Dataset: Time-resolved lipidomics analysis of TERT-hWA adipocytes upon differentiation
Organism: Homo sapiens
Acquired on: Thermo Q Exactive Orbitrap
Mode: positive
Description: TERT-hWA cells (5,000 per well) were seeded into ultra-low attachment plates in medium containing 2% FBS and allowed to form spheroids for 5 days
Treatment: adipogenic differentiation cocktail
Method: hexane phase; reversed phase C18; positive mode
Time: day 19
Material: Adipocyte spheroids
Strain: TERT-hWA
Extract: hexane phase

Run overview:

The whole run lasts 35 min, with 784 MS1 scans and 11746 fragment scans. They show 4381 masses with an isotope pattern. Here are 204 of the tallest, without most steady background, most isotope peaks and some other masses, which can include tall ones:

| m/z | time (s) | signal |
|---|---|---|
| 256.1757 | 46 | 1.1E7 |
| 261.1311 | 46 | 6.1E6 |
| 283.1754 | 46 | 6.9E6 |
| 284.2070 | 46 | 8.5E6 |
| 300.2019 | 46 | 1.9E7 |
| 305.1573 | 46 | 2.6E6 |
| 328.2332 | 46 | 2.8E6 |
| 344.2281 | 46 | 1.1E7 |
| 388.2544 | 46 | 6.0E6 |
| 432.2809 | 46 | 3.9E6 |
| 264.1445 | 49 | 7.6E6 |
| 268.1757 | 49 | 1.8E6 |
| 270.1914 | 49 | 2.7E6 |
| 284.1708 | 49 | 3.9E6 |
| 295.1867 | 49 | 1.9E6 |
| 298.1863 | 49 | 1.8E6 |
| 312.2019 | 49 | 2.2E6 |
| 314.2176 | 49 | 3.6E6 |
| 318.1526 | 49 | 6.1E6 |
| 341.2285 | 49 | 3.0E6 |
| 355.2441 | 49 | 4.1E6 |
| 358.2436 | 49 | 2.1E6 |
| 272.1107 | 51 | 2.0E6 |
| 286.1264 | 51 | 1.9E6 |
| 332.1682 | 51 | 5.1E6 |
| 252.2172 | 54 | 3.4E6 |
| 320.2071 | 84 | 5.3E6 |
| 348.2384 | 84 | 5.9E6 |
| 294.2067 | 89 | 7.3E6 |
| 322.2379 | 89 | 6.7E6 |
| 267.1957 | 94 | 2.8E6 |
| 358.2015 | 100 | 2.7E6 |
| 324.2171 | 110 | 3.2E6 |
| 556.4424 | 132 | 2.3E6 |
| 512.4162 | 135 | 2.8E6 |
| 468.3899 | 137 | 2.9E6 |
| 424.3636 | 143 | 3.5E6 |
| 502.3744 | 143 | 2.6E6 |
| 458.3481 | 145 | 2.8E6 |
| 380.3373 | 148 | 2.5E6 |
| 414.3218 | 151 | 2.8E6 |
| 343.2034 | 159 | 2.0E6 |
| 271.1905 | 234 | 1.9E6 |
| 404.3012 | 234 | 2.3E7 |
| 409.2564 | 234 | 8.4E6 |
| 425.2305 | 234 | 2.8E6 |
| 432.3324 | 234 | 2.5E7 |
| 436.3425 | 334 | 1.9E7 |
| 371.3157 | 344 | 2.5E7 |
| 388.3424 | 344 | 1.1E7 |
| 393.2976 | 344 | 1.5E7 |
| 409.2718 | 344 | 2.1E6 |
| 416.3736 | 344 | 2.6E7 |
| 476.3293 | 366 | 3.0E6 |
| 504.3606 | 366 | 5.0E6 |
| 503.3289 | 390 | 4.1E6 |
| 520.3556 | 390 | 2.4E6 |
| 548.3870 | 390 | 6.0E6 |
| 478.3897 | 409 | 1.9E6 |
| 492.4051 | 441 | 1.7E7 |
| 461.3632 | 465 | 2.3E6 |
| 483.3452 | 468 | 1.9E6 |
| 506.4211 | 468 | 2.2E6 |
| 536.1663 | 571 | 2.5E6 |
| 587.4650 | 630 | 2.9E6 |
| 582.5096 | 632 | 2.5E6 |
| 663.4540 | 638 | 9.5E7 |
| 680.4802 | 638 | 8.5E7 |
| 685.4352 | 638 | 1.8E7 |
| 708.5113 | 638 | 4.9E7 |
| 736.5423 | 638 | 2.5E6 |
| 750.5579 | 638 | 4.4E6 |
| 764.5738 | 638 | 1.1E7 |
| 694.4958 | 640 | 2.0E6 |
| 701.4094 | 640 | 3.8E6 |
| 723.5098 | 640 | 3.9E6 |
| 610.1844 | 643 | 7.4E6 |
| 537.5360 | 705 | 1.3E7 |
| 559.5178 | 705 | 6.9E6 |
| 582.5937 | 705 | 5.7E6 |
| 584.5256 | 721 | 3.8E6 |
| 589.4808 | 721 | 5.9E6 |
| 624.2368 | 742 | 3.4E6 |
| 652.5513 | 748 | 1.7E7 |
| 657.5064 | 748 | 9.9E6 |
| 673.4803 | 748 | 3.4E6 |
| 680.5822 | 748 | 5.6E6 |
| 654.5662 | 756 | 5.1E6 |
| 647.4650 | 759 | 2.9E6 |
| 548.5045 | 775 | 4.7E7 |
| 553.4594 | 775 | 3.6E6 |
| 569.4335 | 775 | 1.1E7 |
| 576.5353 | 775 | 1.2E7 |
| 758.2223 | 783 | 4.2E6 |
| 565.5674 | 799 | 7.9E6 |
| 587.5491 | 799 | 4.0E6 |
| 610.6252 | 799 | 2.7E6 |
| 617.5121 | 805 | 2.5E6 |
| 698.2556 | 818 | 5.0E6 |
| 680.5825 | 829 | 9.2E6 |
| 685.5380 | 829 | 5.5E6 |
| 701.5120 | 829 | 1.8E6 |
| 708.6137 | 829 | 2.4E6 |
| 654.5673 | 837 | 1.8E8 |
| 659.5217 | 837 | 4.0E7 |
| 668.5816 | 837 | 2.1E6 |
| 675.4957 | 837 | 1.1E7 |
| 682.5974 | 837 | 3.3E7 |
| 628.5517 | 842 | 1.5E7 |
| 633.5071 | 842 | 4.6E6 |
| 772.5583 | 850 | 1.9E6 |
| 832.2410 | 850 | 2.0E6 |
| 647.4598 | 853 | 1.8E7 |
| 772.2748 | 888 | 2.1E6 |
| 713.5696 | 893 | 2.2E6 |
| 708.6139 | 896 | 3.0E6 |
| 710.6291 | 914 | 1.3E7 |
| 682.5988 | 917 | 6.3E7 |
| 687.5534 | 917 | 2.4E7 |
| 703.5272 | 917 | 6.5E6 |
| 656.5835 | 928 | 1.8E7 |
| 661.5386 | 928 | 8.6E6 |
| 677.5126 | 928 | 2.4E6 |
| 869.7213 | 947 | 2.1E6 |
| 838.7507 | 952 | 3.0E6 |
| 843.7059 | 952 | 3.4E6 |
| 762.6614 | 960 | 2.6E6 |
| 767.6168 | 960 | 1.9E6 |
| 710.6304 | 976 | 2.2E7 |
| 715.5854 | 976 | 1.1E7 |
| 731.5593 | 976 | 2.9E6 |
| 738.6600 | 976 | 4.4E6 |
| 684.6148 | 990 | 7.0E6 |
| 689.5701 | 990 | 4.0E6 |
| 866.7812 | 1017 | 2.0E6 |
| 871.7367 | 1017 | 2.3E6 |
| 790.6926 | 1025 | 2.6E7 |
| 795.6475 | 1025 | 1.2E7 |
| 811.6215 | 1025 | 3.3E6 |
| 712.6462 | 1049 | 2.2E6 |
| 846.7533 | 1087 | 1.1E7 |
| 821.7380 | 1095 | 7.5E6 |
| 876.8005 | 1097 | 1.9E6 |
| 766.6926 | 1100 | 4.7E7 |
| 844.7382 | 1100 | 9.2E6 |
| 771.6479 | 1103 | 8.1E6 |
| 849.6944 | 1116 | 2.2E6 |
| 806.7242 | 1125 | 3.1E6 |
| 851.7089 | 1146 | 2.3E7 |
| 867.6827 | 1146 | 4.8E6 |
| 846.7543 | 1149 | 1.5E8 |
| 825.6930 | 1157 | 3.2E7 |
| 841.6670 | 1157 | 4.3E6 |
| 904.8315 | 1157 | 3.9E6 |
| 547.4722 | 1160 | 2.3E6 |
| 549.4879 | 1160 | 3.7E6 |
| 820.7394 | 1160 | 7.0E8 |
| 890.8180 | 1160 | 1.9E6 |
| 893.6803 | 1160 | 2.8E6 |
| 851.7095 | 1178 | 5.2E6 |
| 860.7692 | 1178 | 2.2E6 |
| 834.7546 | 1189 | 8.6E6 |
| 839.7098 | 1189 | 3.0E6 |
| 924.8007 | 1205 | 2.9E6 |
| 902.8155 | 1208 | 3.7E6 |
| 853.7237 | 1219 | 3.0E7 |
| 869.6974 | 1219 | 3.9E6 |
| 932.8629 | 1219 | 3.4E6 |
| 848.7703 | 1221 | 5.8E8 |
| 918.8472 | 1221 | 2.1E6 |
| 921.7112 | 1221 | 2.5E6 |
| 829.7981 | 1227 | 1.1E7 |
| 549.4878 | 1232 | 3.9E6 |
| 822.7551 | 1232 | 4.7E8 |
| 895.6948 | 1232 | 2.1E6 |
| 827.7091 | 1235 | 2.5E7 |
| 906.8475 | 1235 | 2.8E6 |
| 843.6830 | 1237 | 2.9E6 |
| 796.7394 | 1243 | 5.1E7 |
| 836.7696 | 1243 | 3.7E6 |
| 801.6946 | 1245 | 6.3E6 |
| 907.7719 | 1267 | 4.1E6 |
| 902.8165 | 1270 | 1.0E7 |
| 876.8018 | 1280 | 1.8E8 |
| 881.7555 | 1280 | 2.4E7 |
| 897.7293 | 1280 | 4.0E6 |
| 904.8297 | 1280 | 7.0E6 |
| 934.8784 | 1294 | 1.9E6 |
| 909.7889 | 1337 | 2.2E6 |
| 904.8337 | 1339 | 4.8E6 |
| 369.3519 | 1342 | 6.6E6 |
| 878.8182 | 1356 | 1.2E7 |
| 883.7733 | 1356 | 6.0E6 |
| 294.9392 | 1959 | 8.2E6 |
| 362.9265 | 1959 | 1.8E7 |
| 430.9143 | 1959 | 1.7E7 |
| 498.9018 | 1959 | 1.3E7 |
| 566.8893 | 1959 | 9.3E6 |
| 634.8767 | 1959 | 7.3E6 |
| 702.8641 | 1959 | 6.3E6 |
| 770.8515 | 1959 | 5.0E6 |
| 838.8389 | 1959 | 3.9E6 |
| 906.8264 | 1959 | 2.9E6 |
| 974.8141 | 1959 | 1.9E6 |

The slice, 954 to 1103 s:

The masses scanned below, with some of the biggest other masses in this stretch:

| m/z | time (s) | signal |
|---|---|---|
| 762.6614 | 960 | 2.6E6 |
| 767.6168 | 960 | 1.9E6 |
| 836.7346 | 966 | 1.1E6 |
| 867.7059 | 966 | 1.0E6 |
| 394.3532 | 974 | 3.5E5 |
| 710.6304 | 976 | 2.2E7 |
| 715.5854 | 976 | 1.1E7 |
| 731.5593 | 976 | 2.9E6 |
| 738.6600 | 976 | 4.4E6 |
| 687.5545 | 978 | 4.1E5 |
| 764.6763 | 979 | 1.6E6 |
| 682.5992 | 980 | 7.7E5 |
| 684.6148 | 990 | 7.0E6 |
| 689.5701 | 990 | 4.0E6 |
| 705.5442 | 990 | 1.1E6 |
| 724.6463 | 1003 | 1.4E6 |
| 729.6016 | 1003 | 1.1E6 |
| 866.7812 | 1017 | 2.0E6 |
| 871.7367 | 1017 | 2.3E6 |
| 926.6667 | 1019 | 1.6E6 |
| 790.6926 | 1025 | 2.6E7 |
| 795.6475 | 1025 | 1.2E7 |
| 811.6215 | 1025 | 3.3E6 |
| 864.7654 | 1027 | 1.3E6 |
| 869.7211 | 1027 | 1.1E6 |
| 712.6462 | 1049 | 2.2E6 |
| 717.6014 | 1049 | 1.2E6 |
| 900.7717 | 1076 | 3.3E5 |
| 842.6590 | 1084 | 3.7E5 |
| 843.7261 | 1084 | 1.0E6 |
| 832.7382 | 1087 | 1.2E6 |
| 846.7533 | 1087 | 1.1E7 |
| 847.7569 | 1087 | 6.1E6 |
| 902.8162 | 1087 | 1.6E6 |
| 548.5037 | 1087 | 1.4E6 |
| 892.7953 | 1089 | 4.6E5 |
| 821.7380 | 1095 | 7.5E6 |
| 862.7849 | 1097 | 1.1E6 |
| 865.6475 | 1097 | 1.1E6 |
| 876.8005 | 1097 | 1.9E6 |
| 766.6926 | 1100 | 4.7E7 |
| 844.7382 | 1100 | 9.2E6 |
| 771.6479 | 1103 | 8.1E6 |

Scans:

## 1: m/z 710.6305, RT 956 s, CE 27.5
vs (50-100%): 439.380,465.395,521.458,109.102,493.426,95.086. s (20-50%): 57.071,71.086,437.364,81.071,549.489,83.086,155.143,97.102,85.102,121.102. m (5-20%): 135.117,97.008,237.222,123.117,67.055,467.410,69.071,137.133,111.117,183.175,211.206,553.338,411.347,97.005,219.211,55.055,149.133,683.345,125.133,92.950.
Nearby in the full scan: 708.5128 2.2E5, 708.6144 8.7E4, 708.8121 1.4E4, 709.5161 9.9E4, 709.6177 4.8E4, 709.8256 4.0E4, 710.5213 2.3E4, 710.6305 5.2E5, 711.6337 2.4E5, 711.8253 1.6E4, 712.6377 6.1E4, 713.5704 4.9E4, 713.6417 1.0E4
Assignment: Lipid: TG 40:1 (C43H80O6, [M+NH4]+).
Peak assignments: 55.055 C4H7+ | 57.071 C4H9+ | 67.055 C5H7+ | 69.071 C5H9+ | 71.086 C5H11+ | 81.071 C6H9+ | 83.086 C6H11+ | 85.102 C6H13+ | 95.086 C7H11+ | 97.102 C7H13+ | 109.102 C8H13+ | 111.117 C8H15+ | 121.102 C9H13+ | 123.117 C9H15+ | 125.133 C9H17+ | 135.117 C10H15+ | 137.133 C10H17+ | 149.133 C11H17+ | 155.143 C10H19O+ | 183.175 C12H23O+ | 211.206 C14H27O+ | 219.211 C16H27+ | 237.222 C16H29O+ | 437.364 C27H49O4+ | 439.380 C27H51O4+ | 465.395 C29H53O4+ | 467.410 C29H55O4+ | 493.426 C31H57O4+ | 521.458 C33H61O4+ | 549.489 C35H65O4+

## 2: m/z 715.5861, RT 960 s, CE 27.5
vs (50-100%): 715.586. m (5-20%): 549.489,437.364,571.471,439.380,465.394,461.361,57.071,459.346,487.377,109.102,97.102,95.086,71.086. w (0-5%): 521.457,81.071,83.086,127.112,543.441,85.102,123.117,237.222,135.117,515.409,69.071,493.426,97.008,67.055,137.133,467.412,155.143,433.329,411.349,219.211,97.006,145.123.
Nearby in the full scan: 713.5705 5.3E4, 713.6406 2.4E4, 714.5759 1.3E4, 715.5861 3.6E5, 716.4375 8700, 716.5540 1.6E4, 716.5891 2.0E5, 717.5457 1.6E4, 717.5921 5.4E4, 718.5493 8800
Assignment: Appears at about the same time as scan 1, and together they fit one molecule, C43H80O6, as [M+NH4]+ there and [M+Na]+ here. So this ion is probably C43H80NaO6+.
Peak assignments: 57.071 C4H9+ | 67.055 C5H7+ | 69.071 C5H9+ | 71.086 C5H11+ | 81.071 C6H9+ | 83.086 C6H11+ | 85.102 C6H13+ | 95.086 C7H11+ | 97.102 C7H13+ | 109.102 C8H13+ | 123.117 C9H15+ | 127.112 C8H15O+ | 135.117 C10H15+ | 137.133 C10H17+ | 145.123 C8H17O2+ | 155.143 C10H19O+ | 219.211 C16H27+ | 237.222 C16H29O+ | 411.349 C25H47O4+ | 433.329 C25H46NaO4+ | 437.364 C27H49O4+ | 439.380 C27H51O4+ | 459.346 C27H48NaO4+ | 461.361 C27H50NaO4+ | 467.412 C29H55O4+ | 487.377 C29H52NaO4+ | 515.409 C31H56NaO4+ | 543.441 C33H60NaO4+ | 571.471 C35H64NaO4+ | 715.586 C43H80NaO6+ (precursor)

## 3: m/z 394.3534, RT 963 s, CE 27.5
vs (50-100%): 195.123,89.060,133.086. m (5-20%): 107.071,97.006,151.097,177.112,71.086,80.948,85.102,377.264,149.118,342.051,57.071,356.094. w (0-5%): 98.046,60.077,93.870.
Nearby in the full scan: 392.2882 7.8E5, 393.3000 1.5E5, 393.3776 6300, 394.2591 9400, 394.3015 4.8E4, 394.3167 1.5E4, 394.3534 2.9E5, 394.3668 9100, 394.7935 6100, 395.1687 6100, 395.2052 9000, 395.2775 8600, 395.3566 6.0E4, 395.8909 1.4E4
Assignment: Likely formula C21H44O5 ([M+NH4]+, ion C21H48NO5+). (p = 0.96). Likely class: Organooxygen compounds.
Peak assignments: 57.071 C4H9+ | 71.086 C5H11+ | 85.102 C6H13+ | 107.071 C4H11O3+ | 149.118 C7H17O3+ | 151.097 C6H15O4+ | 195.123 C8H19O5+
Ranked candidates for C21H44O5 [M+NH4]+: 2-[2-[2-(2-tridecoxyethoxy)ethoxy]ethoxy]ethanol, CCCCCCCCCCCCCOCCOCCOCCOCCO, p=0.13 | 2-[2-[2-(2-tridecan-7-yloxyethoxy)ethoxy]ethoxy]ethanol, CCCCCCC(CCCCCC)OCCOCCOCCOCCO, p=0.06 | CCCCCCCCCCCC(C)OCCOCCOCCOCCO (in silico), p=0.04 | something else, p=0.77

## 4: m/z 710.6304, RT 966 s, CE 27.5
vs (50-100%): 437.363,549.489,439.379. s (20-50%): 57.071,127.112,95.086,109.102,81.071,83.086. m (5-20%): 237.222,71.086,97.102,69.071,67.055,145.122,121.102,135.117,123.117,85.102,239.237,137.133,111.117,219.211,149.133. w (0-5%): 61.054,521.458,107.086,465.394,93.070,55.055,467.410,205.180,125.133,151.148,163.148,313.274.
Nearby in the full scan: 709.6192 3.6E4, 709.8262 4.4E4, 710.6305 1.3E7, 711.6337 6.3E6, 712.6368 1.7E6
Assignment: Level 3: TG 40:1 | C43H80O6 | [M+NH4]+.
Peak assignments: 57.071 C4H9+ | 67.055 C5H7+ | 69.071 C5H9+ | 71.086 C5H11+ | 81.071 C6H9+ | 83.086 C6H11+ | 85.102 C6H13+ | 95.086 C7H11+ | 97.102 C7H13+ | 109.102 C8H13+ | 111.117 C8H15+ | 121.102 C9H13+ | 123.117 C9H15+ | 127.112 C8H15O+ | 135.117 C10H15+ | 137.133 C10H17+ | 145.122 C8H17O2+ | 149.133 C11H17+ | 219.211 C16H27+ | 237.222 C16H29O+ | 239.237 C16H31O+ | 437.363 C27H49O4+ | 439.379 C27H51O4+ | 549.489 C35H65O4+

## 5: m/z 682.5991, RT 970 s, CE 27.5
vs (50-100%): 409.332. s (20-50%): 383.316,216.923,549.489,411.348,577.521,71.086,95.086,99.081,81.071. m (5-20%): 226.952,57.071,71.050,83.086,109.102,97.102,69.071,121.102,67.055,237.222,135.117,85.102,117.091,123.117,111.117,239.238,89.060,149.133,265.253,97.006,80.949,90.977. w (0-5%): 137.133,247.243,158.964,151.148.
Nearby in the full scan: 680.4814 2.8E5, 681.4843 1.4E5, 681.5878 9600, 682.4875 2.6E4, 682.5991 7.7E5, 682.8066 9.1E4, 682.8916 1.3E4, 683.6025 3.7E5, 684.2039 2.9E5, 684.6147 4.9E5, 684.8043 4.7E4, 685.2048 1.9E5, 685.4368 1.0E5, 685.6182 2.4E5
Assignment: Level 3: TG 38:1 | C41H76O6 | [M+NH4]+.
Peak assignments: 57.071 C4H9+ | 67.055 C5H7+ | 69.071 C5H9+ | 71.050 C4H7O+ | 71.086 C5H11+ | 81.071 C6H9+ | 83.086 C6H11+ | 85.102 C6H13+ | 95.086 C7H11+ | 97.102 C7H13+ | 99.081 C6H11O+ | 109.102 C8H13+ | 111.117 C8H15+ | 117.091 C6H13O2+ | 121.102 C9H13+ | 123.117 C9H15+ | 135.117 C10H15+ | 137.133 C10H17+ | 149.133 C11H17+ | 151.148 C11H19+ | 237.222 C16H29O+ | 239.238 C16H31O+ | 247.243 C18H31+ | 265.253 C18H33O+ | 383.316 C23H43O4+ | 409.332 C25H45O4+ | 411.348 C25H47O4+ | 549.489 C35H65O4+ | 577.521 C37H69O4+

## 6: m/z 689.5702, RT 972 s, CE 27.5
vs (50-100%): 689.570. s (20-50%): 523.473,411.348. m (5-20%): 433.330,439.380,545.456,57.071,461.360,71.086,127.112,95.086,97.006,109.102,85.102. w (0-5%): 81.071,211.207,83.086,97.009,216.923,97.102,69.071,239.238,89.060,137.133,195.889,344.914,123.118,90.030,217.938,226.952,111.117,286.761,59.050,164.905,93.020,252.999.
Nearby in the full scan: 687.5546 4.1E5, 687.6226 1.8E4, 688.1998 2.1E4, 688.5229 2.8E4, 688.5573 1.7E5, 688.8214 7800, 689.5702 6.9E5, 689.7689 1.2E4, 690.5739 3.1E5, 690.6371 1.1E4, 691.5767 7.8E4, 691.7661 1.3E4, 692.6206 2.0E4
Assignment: Likely formula C41H78O6 ([M+Na]+, ion C41H78NaO6+). (p = 0.97). Likely class: Glycerolipids.
Peak assignments: 57.071 C4H9+ | 59.050 C3H7O+ | 69.071 C5H9+ | 71.086 C5H11+ | 81.071 C6H9+ | 83.086 C6H11+ | 85.102 C6H13+ | 95.086 C7H11+ | 97.102 C7H13+ | 109.102 C8H13+ | 111.117 C8H15+ | 123.118 C9H15+ | 127.112 C8H15O+ | 137.133 C10H17+ | 211.207 C14H27O+ | 239.238 C16H31O+ | 411.348 C25H47O4+ | 433.330 C25H46NaO4+ | 439.380 C27H51O4+ | 545.456 C33H62NaO4+ | 689.570 C41H78NaO6+ (precursor)

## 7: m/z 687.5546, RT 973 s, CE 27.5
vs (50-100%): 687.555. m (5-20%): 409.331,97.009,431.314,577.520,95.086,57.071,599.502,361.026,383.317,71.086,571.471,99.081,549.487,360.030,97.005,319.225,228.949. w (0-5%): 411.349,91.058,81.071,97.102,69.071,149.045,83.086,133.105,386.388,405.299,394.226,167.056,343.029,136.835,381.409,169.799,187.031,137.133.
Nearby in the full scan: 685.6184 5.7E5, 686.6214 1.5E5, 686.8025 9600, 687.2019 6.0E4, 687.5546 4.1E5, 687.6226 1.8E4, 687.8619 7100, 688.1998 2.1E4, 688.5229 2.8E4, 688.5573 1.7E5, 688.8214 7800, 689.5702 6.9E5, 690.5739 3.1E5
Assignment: Likely formula C41H76O6 ([M+Na]+, ion C41H76NaO6+). (p = 0.95).
Peak assignments: 57.071 C4H9+ | 69.071 C5H9+ | 71.086 C5H11+ | 81.071 C6H9+ | 83.086 C6H11+ | 95.086 C7H11+ | 97.102 C7H13+ | 99.081 C6H11O+ | 137.133 C10H17+ | 149.045 C5H9O5+ | 167.056 C5H11O6+ | 319.225 C18H32NaO3+ | 383.317 C23H43O4+ | 405.299 C23H42NaO4+ | 409.331 C23H46NaO4+ | 411.349 C25H47O4+ | 431.314 C25H44NaO4+ | 549.487 C33H66NaO4+ | 571.471 C35H64NaO4+ | 599.502 C37H68NaO4+ (C4H8O2 lost) | 687.555 C41H76NaO6+ (precursor)

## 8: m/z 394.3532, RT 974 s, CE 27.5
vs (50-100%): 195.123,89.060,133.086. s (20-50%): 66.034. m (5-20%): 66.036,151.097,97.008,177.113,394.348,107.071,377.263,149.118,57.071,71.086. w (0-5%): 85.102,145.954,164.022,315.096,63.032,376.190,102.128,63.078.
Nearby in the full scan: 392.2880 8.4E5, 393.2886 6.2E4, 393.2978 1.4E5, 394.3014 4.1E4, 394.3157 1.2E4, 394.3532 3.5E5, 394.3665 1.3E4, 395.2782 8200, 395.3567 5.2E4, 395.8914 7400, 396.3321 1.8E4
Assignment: Ion formula C21H48NO5+; adduct and structure open. (p = 1.00). Likely class: Organooxygen compounds.
Peak assignments: 57.071 C4H9+ | 71.086 C5H11+ | 85.102 C6H13+ | 107.071 C4H11O3+ | 149.118 C7H17O3+ | 151.097 C6H15O4+ | 195.123 C8H19O5+

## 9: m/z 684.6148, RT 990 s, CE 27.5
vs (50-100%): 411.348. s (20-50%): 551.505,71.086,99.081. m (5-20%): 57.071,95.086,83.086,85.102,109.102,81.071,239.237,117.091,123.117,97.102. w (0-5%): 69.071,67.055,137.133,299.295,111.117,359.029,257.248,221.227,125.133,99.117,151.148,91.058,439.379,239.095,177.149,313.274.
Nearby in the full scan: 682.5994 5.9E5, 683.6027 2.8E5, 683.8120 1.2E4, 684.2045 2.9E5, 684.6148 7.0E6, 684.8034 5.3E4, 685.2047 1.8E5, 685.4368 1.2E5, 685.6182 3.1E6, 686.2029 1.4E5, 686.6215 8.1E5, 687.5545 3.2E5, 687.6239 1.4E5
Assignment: This mass peaks at the same time as that of scan 6, and together they fit one molecule, C41H78O6, as [M+Na]+ there and [M+NH4]+ here. Lipid: TG 38:0 (C41H78O6, [M+NH4]+).
Peak assignments: 57.071 C4H9+ | 69.071 C5H9+ | 71.086 C5H11+ | 81.071 C6H9+ | 83.086 C6H11+ | 85.102 C6H13+ | 95.086 C7H11+ | 97.102 C7H13+ | 99.081 C6H11O+ | 109.102 C8H13+ | 117.091 C6H13O2+ | 123.117 C9H15+ | 239.237 C16H31O+ | 411.348 C25H47O4+ | 551.505 C35H67O4+

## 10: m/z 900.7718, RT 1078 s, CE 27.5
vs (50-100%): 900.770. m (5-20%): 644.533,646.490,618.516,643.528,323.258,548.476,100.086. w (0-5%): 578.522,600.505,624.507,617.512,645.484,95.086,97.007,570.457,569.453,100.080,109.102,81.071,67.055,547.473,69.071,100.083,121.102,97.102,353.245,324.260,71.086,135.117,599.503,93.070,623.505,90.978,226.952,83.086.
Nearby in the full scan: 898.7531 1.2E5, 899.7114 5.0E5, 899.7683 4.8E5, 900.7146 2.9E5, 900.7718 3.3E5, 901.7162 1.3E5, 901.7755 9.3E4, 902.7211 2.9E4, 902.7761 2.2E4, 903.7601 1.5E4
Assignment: Best ion formula, uncertain: C55H104NaO7+. The selected precursor is its M+1 isotope peak.

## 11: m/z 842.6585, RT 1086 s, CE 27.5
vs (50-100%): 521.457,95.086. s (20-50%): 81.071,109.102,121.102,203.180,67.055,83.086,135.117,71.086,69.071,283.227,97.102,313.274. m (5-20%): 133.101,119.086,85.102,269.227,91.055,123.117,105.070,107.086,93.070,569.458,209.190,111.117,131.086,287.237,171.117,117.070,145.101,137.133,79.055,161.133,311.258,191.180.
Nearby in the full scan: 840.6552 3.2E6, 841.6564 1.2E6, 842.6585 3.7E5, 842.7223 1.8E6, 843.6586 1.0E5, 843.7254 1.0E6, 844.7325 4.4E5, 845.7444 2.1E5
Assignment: Small ions: 171.117 C13H15+, 161.133 C12H17+, 145.101 C11H13+, 137.133 C10H17+, 135.117 C10H15+, 133.101 C10H13+, 131.086 C10H11+, 123.117 C9H15+, 121.102 C9H13+, 119.086 C9H11+, 117.070 C9H9+, 111.117 C8H15+, 109.102 C8H13+, 107.086 C8H11+, 105.070 C8H9+, 97.102 C7H13+, 95.086 C7H11+, 93.070 C7H9+, 91.055 C7H7+, 85.102 C6H13+, 83.086 C6H11+, 81.071 C6H9+, 79.055 C6H7+, 71.086 C5H11+, 69.071 C5H9+, 67.055 C5H7+. Commonly read as 91.055 (benzyl or tropylium), though other structures fit. The spectrum may be mixed.

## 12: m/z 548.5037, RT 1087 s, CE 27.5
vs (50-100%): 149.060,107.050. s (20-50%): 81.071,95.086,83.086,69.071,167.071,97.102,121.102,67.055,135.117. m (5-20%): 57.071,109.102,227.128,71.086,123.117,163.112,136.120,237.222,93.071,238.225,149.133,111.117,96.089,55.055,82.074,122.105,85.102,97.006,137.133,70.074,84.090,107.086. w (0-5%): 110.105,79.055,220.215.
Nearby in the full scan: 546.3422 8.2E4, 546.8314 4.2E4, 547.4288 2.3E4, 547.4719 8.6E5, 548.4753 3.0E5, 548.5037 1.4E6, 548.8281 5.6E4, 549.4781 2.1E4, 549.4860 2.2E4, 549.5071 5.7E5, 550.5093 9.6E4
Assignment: [M+NH4]+ of C35H62O3; probably Irganox 1076, CCCCCCCCCCCCCCCCCCOC(=O)CCc1cc(C(C)(C)C)c(O)c(C(C)(C)C)c1 or a near isomer. A better scan would help confirm this. (p = 0.78).
Peak assignments: 55.055 C4H7+ | 57.071 C4H9+ | 67.055 C5H7+ | 69.071 C5H9+ | 71.086 C5H11+ | 79.055 C6H7+ | 81.071 C6H9+ | 83.086 C6H11+ | 85.102 C6H13+ | 93.071 C7H9+ | 95.086 C7H11+ | 97.102 C7H13+ | 107.050 C7H7O+ | 107.086 C8H11+ | 109.102 C8H13+ | 111.117 C8H15+ | 121.102 C9H13+ | 123.117 C9H15+ | 135.117 C10H15+ | 137.133 C10H17+ | 149.060 C9H9O2+ | 149.133 C11H17+ | 163.112 C11H15O+ | 167.071 C9H11O3+ | 237.222 C16H29O+

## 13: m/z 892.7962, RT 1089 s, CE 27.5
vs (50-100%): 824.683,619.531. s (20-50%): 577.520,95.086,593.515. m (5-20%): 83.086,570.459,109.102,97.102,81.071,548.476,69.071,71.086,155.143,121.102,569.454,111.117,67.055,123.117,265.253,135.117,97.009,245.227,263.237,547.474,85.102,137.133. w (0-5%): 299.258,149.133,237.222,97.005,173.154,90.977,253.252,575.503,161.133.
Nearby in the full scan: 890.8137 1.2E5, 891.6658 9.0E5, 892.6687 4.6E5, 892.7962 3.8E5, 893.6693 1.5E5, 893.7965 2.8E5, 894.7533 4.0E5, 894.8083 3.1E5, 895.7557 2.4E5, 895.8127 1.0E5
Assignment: Ion formula C55H106NO7+; adduct and structure open. A better scan would help confirm this. (p = 0.92) The spectrum may be mixed.
Peak assignments: 67.055 C5H7+ | 69.071 C5H9+ | 71.086 C5H11+ | 81.071 C6H9+ | 83.086 C6H11+ | 85.102 C6H13+ | 95.086 C7H11+ | 97.102 C7H13+ | 109.102 C8H13+ | 111.117 C8H15+ | 121.102 C9H13+ | 123.117 C9H15+ | 135.117 C10H15+ | 137.133 C10H17+ | 149.133 C11H17+ | 155.143 C10H19O+ | 245.227 C18H29+ | 263.237 C18H31O+ | 265.253 C18H33O+ | 299.258 C18H35O3+ | 547.474 C35H63O4+ | 577.520 C37H69O4+ | 593.515 C37H69O5+ | 619.531 C39H71O5+

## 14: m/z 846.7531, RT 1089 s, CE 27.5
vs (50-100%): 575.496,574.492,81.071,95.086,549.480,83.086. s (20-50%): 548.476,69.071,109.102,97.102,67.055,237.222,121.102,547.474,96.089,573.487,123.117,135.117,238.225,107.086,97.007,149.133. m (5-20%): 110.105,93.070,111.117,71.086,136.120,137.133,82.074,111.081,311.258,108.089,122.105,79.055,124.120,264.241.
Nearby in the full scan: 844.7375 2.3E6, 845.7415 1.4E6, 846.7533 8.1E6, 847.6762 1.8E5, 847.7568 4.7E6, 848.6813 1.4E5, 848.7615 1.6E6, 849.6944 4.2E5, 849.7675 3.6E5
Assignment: Ion formula C53H100NO6+; adduct and structure open. (p = 0.91).
Peak assignments: 67.055 C5H7+ | 69.071 C5H9+ | 71.086 C5H11+ | 79.055 C6H7+ | 81.071 C6H9+ | 83.086 C6H11+ | 93.070 C7H9+ | 95.086 C7H11+ | 97.102 C7H13+ | 107.086 C8H11+ | 109.102 C8H13+ | 111.081 C7H11O+ | 111.117 C8H15+ | 121.102 C9H13+ | 123.117 C9H15+ | 135.117 C10H15+ | 137.133 C10H17+ | 149.133 C11H17+ | 237.222 C16H29O+ | 311.258 C19H35O3+ | 547.474 C35H63O4+

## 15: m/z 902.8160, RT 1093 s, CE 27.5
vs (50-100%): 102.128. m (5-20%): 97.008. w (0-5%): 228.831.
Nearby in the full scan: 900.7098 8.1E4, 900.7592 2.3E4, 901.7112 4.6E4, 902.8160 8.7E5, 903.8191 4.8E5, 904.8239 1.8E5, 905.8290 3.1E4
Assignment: Best ion formula, uncertain: C57H108NO6+. (p = 0.56)

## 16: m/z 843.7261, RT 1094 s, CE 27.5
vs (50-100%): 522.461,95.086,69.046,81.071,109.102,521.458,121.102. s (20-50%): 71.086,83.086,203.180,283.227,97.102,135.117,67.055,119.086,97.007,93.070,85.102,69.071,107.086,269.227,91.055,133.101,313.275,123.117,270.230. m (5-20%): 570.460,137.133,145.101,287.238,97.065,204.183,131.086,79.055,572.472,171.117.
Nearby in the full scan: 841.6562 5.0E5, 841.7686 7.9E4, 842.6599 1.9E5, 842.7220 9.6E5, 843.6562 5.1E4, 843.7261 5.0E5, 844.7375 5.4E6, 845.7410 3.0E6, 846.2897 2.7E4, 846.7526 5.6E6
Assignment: Ion formula C53H96NO6+; adduct and structure open. (p = 0.92) Likely class: Glycerolipids. The selected precursor is its M+1 isotope peak.

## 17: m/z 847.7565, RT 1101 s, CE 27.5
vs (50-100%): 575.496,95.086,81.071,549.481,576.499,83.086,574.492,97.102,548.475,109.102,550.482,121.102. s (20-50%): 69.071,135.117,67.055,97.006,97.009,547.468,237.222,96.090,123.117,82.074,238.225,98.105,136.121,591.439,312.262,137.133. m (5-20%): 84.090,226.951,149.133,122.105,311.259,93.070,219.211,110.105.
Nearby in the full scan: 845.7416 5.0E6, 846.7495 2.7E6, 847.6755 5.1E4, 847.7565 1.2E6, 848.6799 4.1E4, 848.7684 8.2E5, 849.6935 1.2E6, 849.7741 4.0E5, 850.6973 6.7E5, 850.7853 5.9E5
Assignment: Best ion formula, uncertain: C53H100NO6+. The selected precursor is its M+1 isotope peak.

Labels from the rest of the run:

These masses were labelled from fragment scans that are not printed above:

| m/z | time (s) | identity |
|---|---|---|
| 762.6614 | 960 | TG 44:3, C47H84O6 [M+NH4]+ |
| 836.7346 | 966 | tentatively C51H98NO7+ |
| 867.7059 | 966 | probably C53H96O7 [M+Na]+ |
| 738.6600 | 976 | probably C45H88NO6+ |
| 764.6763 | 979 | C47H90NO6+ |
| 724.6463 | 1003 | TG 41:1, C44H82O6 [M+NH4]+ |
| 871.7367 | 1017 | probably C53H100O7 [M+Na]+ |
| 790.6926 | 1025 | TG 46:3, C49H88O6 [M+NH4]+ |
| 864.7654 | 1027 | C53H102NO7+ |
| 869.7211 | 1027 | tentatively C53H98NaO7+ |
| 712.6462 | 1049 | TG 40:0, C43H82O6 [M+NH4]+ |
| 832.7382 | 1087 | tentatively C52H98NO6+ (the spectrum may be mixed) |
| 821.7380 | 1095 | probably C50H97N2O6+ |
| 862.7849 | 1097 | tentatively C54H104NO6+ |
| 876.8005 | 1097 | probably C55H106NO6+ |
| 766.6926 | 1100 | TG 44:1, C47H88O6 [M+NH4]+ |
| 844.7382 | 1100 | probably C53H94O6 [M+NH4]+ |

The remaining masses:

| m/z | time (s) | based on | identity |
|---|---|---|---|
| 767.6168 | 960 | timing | probably [M+Na]+ of the molecule that gives 762.6614 (TG 44:3) |
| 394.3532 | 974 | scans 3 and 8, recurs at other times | probably C21H44O5 [M+NH4]+ (perhaps background, or a peak's tail) |
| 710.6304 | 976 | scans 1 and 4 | TG 40:1, C43H80O6 [M+NH4]+ |
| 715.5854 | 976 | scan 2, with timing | probably [M+Na]+ of the molecule that gives 710.6304 (TG 40:1) |
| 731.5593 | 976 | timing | probably [M+K]+ of the molecule that gives 710.6304 (TG 40:1) |
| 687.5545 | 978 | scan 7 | probably C41H76O6 [M+Na]+ |
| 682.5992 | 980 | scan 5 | TG 38:1, C41H76O6 [M+NH4]+ |
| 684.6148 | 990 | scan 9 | TG 38:0, C41H78O6 [M+NH4]+ |
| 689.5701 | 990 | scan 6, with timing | probably [M+Na]+ of the molecule that gives 684.6148 (TG 38:0) |
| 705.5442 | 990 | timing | probably [M+K]+ of the molecule that gives 684.6148 (TG 38:0) |
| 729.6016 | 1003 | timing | probably [M+Na]+ of the molecule that gives 724.6463 (TG 41:1) |
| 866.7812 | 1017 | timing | probably [M+NH4]+ of the molecule that gives 871.7367 (C53H100O7) |
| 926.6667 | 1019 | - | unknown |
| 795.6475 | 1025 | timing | probably [M+Na]+ of the molecule that gives 790.6926 (TG 46:3) |
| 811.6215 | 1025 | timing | probably [M+K]+ of the molecule that gives 790.6926 (TG 46:3) |
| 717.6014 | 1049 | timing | probably [M+Na]+ of the molecule that gives 712.6462 (TG 40:0) |
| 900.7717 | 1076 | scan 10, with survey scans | probably an isotope peak of 899.7676 |
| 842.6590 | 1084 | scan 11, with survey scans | probably an isotope peak of 839.6516 |
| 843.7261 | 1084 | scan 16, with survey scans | probably an isotope peak of 842.7225 |
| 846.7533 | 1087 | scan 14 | C53H100NO6+ |
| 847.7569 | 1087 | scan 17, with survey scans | probably an isotope peak of 846.7533 |
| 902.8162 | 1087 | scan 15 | tentatively C57H108NO6+ |
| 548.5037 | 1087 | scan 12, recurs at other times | likely Irganox 1076 or an isomer, C35H62O3 [M+NH4]+, usually a lab contaminant (perhaps background, or a peak's tail) |
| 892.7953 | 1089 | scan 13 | probably C55H106NO7+ (the spectrum may be mixed) |
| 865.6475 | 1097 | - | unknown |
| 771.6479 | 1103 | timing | probably [M+Na]+ of the molecule that gives 766.6926 (TG 44:1) |

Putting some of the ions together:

- At 960 s, 2 masses probably come from one molecule, TG 44:3 (C47H84O6): 762.6614 [M+NH4]+ and 767.6168 [M+Na]+.
- At 976 s, 3 masses probably come from one molecule, TG 40:1 (C43H80O6): 710.6304 [M+NH4]+, 715.5854 [M+Na]+ and 731.5593 [M+K]+.
- At 990 s, 3 masses probably come from one molecule, TG 38:0 (C41H78O6): 684.6148 [M+NH4]+, 689.5701 [M+Na]+ and 705.5442 [M+K]+.
- At 1003 s, 2 masses probably come from one molecule, TG 41:1 (C44H82O6): 724.6463 [M+NH4]+ and 729.6016 [M+Na]+.
- At 1017 s, 2 masses probably come from one molecule, C53H100O7: 871.7367 [M+Na]+ and 866.7812 [M+NH4]+.
- At 1025 s, 3 masses probably come from one molecule, TG 46:3 (C49H88O6): 790.6926 [M+NH4]+, 795.6475 [M+Na]+ and 811.6215 [M+K]+.
- At 1049 s, 2 masses probably come from one molecule, TG 40:0 (C43H82O6): 712.6462 [M+NH4]+ and 717.6014 [M+Na]+.
- At 1100 s, 2 masses probably come from one molecule, TG 44:1 (C47H88O6): 766.6926 [M+NH4]+ and 771.6479 [M+Na]+.